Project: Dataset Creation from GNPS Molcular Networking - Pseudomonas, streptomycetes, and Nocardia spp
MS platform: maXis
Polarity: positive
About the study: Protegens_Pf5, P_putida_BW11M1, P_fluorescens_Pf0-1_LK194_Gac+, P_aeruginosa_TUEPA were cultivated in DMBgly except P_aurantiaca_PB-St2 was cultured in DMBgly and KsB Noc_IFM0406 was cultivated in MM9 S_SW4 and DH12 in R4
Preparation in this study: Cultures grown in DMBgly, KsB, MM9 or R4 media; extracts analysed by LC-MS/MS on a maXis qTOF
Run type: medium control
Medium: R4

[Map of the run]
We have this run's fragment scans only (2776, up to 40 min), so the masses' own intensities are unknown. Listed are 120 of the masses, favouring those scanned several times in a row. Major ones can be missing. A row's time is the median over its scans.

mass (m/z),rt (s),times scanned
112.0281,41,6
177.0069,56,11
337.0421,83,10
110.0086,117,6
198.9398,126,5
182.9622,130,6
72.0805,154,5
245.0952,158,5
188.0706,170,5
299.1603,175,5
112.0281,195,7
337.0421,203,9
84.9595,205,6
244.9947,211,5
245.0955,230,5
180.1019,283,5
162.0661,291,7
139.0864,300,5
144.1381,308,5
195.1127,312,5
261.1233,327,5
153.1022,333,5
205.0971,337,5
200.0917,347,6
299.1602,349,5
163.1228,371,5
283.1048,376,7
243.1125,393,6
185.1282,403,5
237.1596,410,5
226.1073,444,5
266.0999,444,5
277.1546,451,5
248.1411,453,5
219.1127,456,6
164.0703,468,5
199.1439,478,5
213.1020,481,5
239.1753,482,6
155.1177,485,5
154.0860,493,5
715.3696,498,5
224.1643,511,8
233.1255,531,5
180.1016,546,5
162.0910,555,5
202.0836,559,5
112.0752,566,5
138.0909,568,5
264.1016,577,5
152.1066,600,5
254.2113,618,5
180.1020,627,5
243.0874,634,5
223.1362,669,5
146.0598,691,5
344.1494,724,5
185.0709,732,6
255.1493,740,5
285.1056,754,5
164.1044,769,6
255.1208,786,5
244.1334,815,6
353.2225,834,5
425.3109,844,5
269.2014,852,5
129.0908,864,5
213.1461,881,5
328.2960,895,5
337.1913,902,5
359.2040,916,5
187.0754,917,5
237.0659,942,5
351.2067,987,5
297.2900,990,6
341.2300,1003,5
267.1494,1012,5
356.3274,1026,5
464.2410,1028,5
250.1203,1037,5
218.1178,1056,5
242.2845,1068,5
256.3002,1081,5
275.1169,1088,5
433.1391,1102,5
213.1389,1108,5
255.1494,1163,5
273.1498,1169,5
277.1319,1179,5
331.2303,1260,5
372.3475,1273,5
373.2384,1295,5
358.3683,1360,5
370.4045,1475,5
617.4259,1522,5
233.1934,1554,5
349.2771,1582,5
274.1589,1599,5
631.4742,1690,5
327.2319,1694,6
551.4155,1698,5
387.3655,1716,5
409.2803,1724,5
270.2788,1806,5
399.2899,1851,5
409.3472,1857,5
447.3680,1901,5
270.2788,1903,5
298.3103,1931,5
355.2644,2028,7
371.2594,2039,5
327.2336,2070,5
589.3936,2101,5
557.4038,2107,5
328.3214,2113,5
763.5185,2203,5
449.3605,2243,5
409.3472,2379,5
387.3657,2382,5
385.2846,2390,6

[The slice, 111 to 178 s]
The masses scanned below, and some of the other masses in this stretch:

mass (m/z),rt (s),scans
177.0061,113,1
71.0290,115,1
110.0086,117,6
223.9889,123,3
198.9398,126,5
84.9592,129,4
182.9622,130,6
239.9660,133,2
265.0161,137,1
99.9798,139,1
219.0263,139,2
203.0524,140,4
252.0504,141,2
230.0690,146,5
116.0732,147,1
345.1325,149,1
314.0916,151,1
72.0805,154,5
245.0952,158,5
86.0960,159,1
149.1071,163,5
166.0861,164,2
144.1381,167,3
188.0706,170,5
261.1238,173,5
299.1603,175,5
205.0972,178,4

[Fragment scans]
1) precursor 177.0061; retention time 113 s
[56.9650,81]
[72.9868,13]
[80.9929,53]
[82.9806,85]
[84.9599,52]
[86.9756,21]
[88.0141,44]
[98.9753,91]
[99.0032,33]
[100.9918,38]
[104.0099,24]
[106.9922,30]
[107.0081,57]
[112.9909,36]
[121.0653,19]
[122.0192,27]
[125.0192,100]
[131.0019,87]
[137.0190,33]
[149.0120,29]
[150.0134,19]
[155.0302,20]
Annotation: Reads as metal adduct ion.

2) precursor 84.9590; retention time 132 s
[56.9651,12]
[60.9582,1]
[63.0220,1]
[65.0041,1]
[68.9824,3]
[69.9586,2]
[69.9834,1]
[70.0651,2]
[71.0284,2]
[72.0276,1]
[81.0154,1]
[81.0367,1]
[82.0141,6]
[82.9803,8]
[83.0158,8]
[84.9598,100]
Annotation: Neutral losses: CO to 56.9651.

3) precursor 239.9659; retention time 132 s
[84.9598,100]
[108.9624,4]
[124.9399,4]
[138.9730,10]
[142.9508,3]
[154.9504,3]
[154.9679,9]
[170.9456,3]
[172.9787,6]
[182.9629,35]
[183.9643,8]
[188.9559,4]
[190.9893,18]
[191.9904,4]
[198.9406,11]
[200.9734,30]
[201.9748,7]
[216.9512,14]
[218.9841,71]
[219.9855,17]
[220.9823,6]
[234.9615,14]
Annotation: Reads as inorganic or metal-containing ion.

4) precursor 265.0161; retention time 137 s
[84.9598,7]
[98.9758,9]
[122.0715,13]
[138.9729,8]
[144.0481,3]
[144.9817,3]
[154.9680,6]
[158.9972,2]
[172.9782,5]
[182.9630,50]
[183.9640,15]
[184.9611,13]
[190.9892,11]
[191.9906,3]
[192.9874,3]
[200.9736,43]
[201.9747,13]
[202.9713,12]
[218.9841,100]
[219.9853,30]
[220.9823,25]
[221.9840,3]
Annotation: Reads as inorganic or metal-containing ion.

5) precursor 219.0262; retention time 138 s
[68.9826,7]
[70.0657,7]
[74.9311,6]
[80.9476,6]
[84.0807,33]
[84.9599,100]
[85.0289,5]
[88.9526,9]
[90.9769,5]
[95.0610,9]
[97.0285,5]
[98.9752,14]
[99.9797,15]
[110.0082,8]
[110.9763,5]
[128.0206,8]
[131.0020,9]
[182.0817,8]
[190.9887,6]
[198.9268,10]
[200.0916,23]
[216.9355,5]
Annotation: By mass alone: 85.0289 C4H5O2+.

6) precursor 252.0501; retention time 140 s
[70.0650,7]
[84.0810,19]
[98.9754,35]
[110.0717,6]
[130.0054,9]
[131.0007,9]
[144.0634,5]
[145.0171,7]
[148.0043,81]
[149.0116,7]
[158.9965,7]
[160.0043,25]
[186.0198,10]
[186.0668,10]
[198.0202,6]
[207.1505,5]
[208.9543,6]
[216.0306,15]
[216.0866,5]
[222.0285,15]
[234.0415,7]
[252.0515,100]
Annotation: [M+Na]+ of C6H15NO6S, probably TES, O=S(=O)(O)CCNC(CO)(CO)CO. Another ion of the same compound would help confirm this.
Peak formulas, by exact mass: m/z 252.0515 C6H15NNaO6S+ (precursor); m/z 234.0415 C6H13NNaO5S+ (H2O lost); m/z 160.0043 C3H7NNaO3S+ (C3H8O3 lost); m/z 158.9965 C2H7O6S+ (C4H8NNa lost); m/z 148.0043 C2H7NNaO3S+; m/z 144.0634 C4H11NNaO3+; m/z 98.9754 H3O4S+; m/z 84.0810 C5H10N+; m/z 70.0650 C4H8N+

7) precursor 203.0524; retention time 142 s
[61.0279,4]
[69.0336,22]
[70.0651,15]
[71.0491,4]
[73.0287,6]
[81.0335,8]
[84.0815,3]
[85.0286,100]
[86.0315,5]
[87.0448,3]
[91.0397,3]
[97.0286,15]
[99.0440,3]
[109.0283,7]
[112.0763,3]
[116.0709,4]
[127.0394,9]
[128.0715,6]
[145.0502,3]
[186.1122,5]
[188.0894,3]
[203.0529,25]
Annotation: By mass alone: 73.0287 C3H5O2+.

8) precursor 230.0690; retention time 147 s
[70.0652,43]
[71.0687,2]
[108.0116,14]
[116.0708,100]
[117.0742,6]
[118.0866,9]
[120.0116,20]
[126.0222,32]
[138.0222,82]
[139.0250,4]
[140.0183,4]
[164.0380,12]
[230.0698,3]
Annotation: Elutes with scan 6, and together they fit one molecule, C6H15NO6S, as [M+Na]+ there and [M+H]+ here. The ion is then C6H16NO6S+.
Peak formulas, by exact mass: m/z 230.0698 C6H16NO6S+ (precursor); m/z 164.0380 C5H10NO3S+; m/z 138.0222 C3H8NO3S+ (C3H8O3 lost); m/z 126.0222 C2H8NO3S+; m/z 120.0116 C3H6NO2S+; m/z 118.0866 C5H12NO2+; m/z 116.0708 C5H10NO2+; m/z 108.0116 C2H6NO2S+; m/z 70.0652 C4H8N+

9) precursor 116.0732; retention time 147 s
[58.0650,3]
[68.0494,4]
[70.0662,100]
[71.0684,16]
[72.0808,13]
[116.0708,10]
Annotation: By mass alone: 70.0662 C4H8N+.

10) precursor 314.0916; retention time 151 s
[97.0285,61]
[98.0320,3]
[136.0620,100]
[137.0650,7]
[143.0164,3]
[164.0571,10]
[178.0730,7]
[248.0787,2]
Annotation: Neutral formula C11H15N5O4S ([M+H]+); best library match 5'-Deoxy-5'-(methylsulfinyl)adenosine, SMILES CS(=O)CC1OC(n2cnc3c(N)ncnc32)C(O)C1O. (Nucleosides, nucleotides, and analogues / 5'-deoxyribonucleosides).
Peak formulas, by exact mass: m/z 178.0730 C7H8N5O+; m/z 164.0571 C6H6N5O+; m/z 143.0164 C6H7O2S+; m/z 136.0620 C5H6N5+ protonated adenine; m/z 97.0285 C5H5O2+

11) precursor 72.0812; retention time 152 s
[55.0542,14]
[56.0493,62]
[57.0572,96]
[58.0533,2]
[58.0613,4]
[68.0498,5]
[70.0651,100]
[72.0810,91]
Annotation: Composition C4H10N+; not identified further. Possibly formed in the source.
Peak formulas, by exact mass: m/z 72.0810 C4H10N+ (precursor); m/z 56.0493 C3H6N+ (CH4 lost); m/z 55.0542 C4H7+ (NH3 lost)

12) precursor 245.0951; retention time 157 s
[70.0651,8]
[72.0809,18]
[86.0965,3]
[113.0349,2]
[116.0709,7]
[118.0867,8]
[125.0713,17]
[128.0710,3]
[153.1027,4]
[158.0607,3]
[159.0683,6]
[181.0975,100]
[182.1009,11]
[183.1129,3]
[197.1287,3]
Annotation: Likely formula C10H16N2O3S ([M+H]+, ion C10H17N2O3S+). Class: Carboxylic acids and derivatives.
Peak formulas, by exact mass: m/z 181.0975 C9H13N2O2+ (CH4OS lost); m/z 125.0713 C6H9N2O+; m/z 118.0867 C5H12NO2+; m/z 116.0709 C5H10NO2+; m/z 72.0809 C4H10N+; m/z 70.0651 C4H8N+
Possible structures for C10H16N2O3S [M+H]+ (probability): Cyclo(L-Pro-OMet), C[S+]([O-])CCC1NC(=O)C2CCCN2C1=O (0.36); other (0.64)

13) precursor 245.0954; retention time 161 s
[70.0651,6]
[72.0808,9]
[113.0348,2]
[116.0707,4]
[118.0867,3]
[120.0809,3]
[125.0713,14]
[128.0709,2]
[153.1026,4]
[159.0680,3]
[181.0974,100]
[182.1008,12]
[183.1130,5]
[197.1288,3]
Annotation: Likely formula C10H16N2O3S ([M+H]+, ion C10H17N2O3S+). Class: Carboxylic acids and derivatives.
Peak formulas, by exact mass: m/z 183.1130 C9H15N2O2+ (CH2OS lost); m/z 181.0974 C9H13N2O2+ (CH4OS lost); m/z 125.0713 C6H9N2O+; m/z 72.0808 C4H10N+; m/z 70.0651 C4H8N+
Possible structures for C10H16N2O3S [M+H]+ (probability): Cyclo(L-Pro-OMet), C[S+]([O-])CCC1NC(=O)C2CCCN2C1=O (0.36); other (0.64)

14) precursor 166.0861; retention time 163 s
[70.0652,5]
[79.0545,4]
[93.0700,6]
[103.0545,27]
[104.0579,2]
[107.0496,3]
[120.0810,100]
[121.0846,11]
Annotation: [M+H]+ of Phenylalanine (C9H11NO2); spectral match. NC(Cc1ccccc1)C(=O)O. Belongs to Organic acids and derivatives / Carboxylic acids and derivatives.
Peak formulas, by exact mass: m/z 120.0810 C8H10N+ phenylalanine immonium; m/z 107.0496 C7H7O+ (C2H5NO lost); m/z 103.0545 C8H7+ (CH5NO2 lost); m/z 93.0700 C7H9+ (C2H3NO2 lost); m/z 79.0545 C6H7+ (C3H5NO2 lost)

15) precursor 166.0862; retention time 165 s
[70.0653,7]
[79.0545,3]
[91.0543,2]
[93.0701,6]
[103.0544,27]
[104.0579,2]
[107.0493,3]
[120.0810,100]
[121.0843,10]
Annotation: Putatively Phenylalanine (C9H11NO2, [M+H]+): NC(Cc1ccccc1)C(=O)O Isomers are not excluded. (Organic acids and derivatives / Carboxylic acids and derivatives).
Peak formulas, by exact mass: m/z 120.0810 C8H10N+ phenylalanine immonium; m/z 107.0493 C7H7O+ (C2H5NO lost); m/z 103.0544 C8H7+ (CH5NO2 lost); m/z 93.0701 C7H9+ (C2H3NO2 lost); m/z 91.0543 C7H7+ benzyl/tropylium; m/z 79.0545 C6H7+ (C3H5NO2 lost)

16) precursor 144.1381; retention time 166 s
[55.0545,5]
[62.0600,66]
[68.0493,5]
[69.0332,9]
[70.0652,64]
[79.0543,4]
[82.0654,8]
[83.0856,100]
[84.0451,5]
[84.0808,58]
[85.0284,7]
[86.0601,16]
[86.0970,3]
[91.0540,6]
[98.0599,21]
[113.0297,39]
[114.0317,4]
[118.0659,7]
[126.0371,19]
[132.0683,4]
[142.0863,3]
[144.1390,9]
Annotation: Likely formula C8H17NO ([M+H]+, ion C8H18NO+).
Peak formulas, by exact mass: m/z 144.1390 C8H18NO+ (precursor); m/z 86.0601 C4H8NO+ (C4H10 lost); m/z 84.0808 C5H10N+ (C3H8O lost); m/z 83.0856 C6H11+ (C2H7NO lost); m/z 82.0654 C5H8N+; m/z 70.0652 C4H8N+ (C4H10O lost); m/z 69.0332 C4H5O+; m/z 68.0493 C4H6N+; m/z 62.0600 C2H8NO+ (C6H10 lost); m/z 55.0545 C4H7+ (C4H11NO lost)

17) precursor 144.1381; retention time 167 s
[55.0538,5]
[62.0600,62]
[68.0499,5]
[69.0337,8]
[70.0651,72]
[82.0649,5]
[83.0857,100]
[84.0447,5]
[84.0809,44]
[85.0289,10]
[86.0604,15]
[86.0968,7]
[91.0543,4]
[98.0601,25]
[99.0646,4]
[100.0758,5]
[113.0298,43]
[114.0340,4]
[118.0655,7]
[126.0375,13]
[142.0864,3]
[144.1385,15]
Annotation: Likely formula C8H17NO ([M+H]+, ion C8H18NO+).
Peak formulas, by exact mass: m/z 144.1385 C8H18NO+ (precursor); m/z 100.0758 C5H10NO+ (C3H8 lost); m/z 86.0968 C5H12N+ (C3H6O lost); m/z 86.0604 C4H8NO+ (C4H10 lost); m/z 84.0809 C5H10N+ (C3H8O lost); m/z 83.0857 C6H11+ (C2H7NO lost); m/z 82.0649 C5H8N+; m/z 70.0651 C4H8N+ (C4H10O lost); m/z 69.0337 C4H5O+; m/z 68.0499 C4H6N+; m/z 62.0600 C2H8NO+ (C6H10 lost); m/z 55.0538 C4H7+ (C4H11NO lost)

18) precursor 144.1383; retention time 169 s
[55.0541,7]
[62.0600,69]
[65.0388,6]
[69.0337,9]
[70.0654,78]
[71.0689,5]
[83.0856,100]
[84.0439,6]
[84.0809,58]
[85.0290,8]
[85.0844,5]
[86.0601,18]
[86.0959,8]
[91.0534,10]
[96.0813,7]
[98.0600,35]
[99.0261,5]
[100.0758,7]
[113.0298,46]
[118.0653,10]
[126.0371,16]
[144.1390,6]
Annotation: Likely formula C8H17NO ([M+H]+, ion C8H18NO+).
Peak formulas, by exact mass: m/z 144.1390 C8H18NO+ (precursor); m/z 100.0758 C5H10NO+ (C3H8 lost); m/z 96.0813 C6H10N+; m/z 86.0959 C5H12N+ (C3H6O lost); m/z 86.0601 C4H8NO+ (C4H10 lost); m/z 84.0809 C5H10N+ (C3H8O lost); m/z 83.0856 C6H11+ (C2H7NO lost); m/z 70.0654 C4H8N+ (C4H10O lost); m/z 69.0337 C4H5O+; m/z 65.0388 C5H5+; m/z 62.0600 C2H8NO+ (C6H10 lost); m/z 55.0541 C4H7+ (C4H11NO lost)

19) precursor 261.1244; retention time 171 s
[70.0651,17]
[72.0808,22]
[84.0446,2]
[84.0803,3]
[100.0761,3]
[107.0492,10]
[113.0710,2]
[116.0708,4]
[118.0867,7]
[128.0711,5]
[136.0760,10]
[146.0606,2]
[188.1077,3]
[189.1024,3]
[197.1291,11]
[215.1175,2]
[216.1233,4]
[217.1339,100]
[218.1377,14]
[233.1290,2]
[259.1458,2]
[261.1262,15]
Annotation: [M+H]+ of C14H16N2O3: cyclo(tyrosyl-prolyl), O=C1NC(Cc2ccc(O)cc2)C(=O)N2CCCC12, or an isomer much like it. Class: Carboxylic acids and derivatives.
Peak formulas, by exact mass: m/z 261.1262 C14H17N2O3+ (precursor); m/z 217.1339 C13H17N2O+ (CO2 lost); m/z 136.0760 C8H10NO+; m/z 128.0711 C6H10NO2+; m/z 118.0867 C5H12NO2+; m/z 107.0492 C7H7O+; m/z 72.0808 C4H10N+; m/z 70.0651 C4H8N+
Possible structures for C14H16N2O3 [M+H]+ (probability): cyclo(tyrosyl-prolyl), O=C1NC(Cc2ccc(O)cc2)C(=O)N2CCCC12 (0.33); other (0.67)

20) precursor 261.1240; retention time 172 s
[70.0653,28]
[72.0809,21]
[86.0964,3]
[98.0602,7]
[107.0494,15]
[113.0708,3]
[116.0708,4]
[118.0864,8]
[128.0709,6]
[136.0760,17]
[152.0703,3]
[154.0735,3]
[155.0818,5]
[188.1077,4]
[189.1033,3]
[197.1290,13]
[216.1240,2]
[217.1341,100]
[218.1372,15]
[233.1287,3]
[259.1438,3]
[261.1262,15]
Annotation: [M+H]+ of C14H16N2O3: cyclo(tyrosyl-prolyl), O=C1NC(Cc2ccc(O)cc2)C(=O)N2CCCC12, or an isomer much like it. Class: Carboxylic acids and derivatives.
Peak formulas, by exact mass: m/z 261.1262 C14H17N2O3+ (precursor); m/z 217.1341 C13H17N2O+ (CO2 lost); m/z 188.1077 C12H14NO+ (C2H3NO2 lost); m/z 155.0818 C7H11N2O2+; m/z 136.0760 C8H10NO+; m/z 128.0709 C6H10NO2+; m/z 118.0864 C5H12NO2+; m/z 116.0708 C5H10NO2+; m/z 107.0494 C7H7O+; m/z 98.0602 C5H8NO+; m/z 72.0809 C4H10N+; m/z 70.0653 C4H8N+
Possible structures for C14H16N2O3 [M+H]+ (probability): cyclo(tyrosyl-prolyl), O=C1NC(Cc2ccc(O)cc2)C(=O)N2CCCC12 (0.33); other (0.67)

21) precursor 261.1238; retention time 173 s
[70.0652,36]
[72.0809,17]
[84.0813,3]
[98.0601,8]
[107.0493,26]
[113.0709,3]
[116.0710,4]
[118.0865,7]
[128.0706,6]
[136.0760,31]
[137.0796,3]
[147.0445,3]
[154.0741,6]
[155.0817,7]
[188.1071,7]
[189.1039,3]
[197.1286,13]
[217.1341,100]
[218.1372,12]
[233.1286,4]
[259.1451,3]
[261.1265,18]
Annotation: [M+H]+ of C14H16N2O3: cyclo(tyrosyl-prolyl), O=C1NC(Cc2ccc(O)cc2)C(=O)N2CCCC12, or an isomer much like it. Class: Carboxylic acids and derivatives.
Peak formulas, by exact mass: m/z 261.1265 C14H17N2O3+ (precursor); m/z 233.1286 C13H17N2O2+ (CO lost); m/z 217.1341 C13H17N2O+ (CO2 lost); m/z 188.1071 C12H14NO+ (C2H3NO2 lost); m/z 155.0817 C7H11N2O2+; m/z 136.0760 C8H10NO+; m/z 128.0706 C6H10NO2+; m/z 118.0865 C5H12NO2+; m/z 107.0493 C7H7O+; m/z 98.0601 C5H8NO+; m/z 72.0809 C4H10N+; m/z 70.0652 C4H8N+
Possible structures for C14H16N2O3 [M+H]+ (probability): cyclo(tyrosyl-prolyl), O=C1NC(Cc2ccc(O)cc2)C(=O)N2CCCC12 (0.33); other (0.67)

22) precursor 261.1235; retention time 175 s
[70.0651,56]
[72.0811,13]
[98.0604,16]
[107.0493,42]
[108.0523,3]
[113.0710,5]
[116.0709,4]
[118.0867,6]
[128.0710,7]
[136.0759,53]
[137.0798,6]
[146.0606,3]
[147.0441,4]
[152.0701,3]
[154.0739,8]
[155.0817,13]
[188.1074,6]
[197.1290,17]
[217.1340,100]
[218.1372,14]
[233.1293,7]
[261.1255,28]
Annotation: [M+H]+ of C14H16N2O3: cyclo(tyrosyl-prolyl), O=C1NC(Cc2ccc(O)cc2)C(=O)N2CCCC12, or an isomer much like it. Class: Carboxylic acids and derivatives.
Peak formulas, by exact mass: m/z 261.1255 C14H17N2O3+ (precursor); m/z 233.1293 C13H17N2O2+ (CO lost); m/z 217.1340 C13H17N2O+ (CO2 lost); m/z 188.1074 C12H14NO+ (C2H3NO2 lost); m/z 155.0817 C7H11N2O2+; m/z 136.0759 C8H10NO+; m/z 128.0710 C6H10NO2+; m/z 118.0867 C5H12NO2+; m/z 113.0710 C5H9N2O+; m/z 107.0493 C7H7O+; m/z 98.0604 C5H8NO+; m/z 72.0811 C4H10N+; m/z 70.0651 C4H8N+
Possible structures for C14H16N2O3 [M+H]+ (probability): cyclo(tyrosyl-prolyl), O=C1NC(Cc2ccc(O)cc2)C(=O)N2CCCC12 (0.33); other (0.67)

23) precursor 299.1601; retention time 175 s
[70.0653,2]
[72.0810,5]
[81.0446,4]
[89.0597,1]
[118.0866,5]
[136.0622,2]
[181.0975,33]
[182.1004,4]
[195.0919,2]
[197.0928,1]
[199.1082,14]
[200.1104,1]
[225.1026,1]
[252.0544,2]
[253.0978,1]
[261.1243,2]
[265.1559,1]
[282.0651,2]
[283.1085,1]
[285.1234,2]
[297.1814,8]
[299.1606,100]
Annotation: Tentative composition C14H23N2O5+.
Peak formulas, by exact mass: m/z 299.1606 C14H23N2O5+ (precursor); m/z 199.1082 C9H15N2O3+; m/z 197.0928 C9H13N2O3+; m/z 195.0919 C13H11N2+; m/z 181.0975 C9H13N2O2+; m/z 118.0866 C5H12NO2+; m/z 81.0446 C4H5N2+; m/z 72.0810 C4H10N+; m/z 70.0653 C4H8N+

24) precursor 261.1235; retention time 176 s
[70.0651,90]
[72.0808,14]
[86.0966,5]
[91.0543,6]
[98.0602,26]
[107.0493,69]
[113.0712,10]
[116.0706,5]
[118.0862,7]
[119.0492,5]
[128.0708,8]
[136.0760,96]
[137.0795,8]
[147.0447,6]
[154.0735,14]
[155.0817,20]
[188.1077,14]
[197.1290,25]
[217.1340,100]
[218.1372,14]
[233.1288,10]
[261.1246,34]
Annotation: [M+H]+ of C14H16N2O3: cyclo(tyrosyl-prolyl), O=C1NC(Cc2ccc(O)cc2)C(=O)N2CCCC12, or an isomer much like it. Class: Carboxylic acids and derivatives.
Peak formulas, by exact mass: m/z 261.1246 C14H17N2O3+ (precursor); m/z 233.1288 C13H17N2O2+ (CO lost); m/z 217.1340 C13H17N2O+ (CO2 lost); m/z 188.1077 C12H14NO+ (C2H3NO2 lost); m/z 155.0817 C7H11N2O2+; m/z 154.0735 C7H10N2O2+•; m/z 147.0447 C9H7O2+; m/z 136.0760 C8H10NO+; m/z 128.0708 C6H10NO2+; m/z 119.0492 C8H7O+; m/z 118.0862 C5H12NO2+; m/z 116.0706 C5H10NO2+; m/z 113.0712 C5H9N2O+; m/z 107.0493 C7H7O+; m/z 98.0602 C5H8NO+; m/z 91.0543 C7H7+; m/z 86.0966 C5H12N+; m/z 72.0808 C4H10N+; m/z 70.0651 C4H8N+
Possible structures for C14H16N2O3 [M+H]+ (probability): cyclo(tyrosyl-prolyl), O=C1NC(Cc2ccc(O)cc2)C(=O)N2CCCC12 (0.47); other (0.53)

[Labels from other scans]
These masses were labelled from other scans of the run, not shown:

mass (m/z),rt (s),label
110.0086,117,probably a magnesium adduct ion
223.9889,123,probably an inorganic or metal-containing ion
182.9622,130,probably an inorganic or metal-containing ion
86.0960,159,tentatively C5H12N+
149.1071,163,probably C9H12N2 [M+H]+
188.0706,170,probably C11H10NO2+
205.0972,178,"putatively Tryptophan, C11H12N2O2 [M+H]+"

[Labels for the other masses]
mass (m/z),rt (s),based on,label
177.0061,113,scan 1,probably a metal adduct ion
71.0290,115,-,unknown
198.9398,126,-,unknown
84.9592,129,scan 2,unknown
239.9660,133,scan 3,probably an inorganic or metal-containing ion
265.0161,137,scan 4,probably an inorganic or metal-containing ion
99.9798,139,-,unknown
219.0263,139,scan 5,unknown
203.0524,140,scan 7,unknown
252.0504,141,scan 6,"likely TES, C6H15NO6S [M+Na]+, usually a lab contaminant"
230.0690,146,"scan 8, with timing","probably [M+H]+ of the molecule that gives 252.0504 (likely TES), usually a lab contaminant"
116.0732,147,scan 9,unknown
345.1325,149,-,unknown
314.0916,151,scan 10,"putatively 5'-Deoxy-5'-(methylsulfinyl)adenosine, C11H15N5O4S [M+H]+"
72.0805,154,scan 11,C4H10N+
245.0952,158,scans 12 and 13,probably C10H16N2O3S [M+H]+
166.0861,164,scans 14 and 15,"putatively Phenylalanine, C9H11NO2 [M+H]+"
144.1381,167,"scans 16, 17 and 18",probably C8H17NO [M+H]+
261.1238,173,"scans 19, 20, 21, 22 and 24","cyclo(tyrosyl-prolyl) or an isomer, C14H16N2O3 [M+H]+"
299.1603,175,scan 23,tentatively C14H23N2O5+

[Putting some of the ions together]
- At 141 s, 2 masses probably come from one molecule, likely TES (C6H15NO6S), usually a lab contaminant: 252.0504 [M+Na]+ and 230.0690 [M+H]+.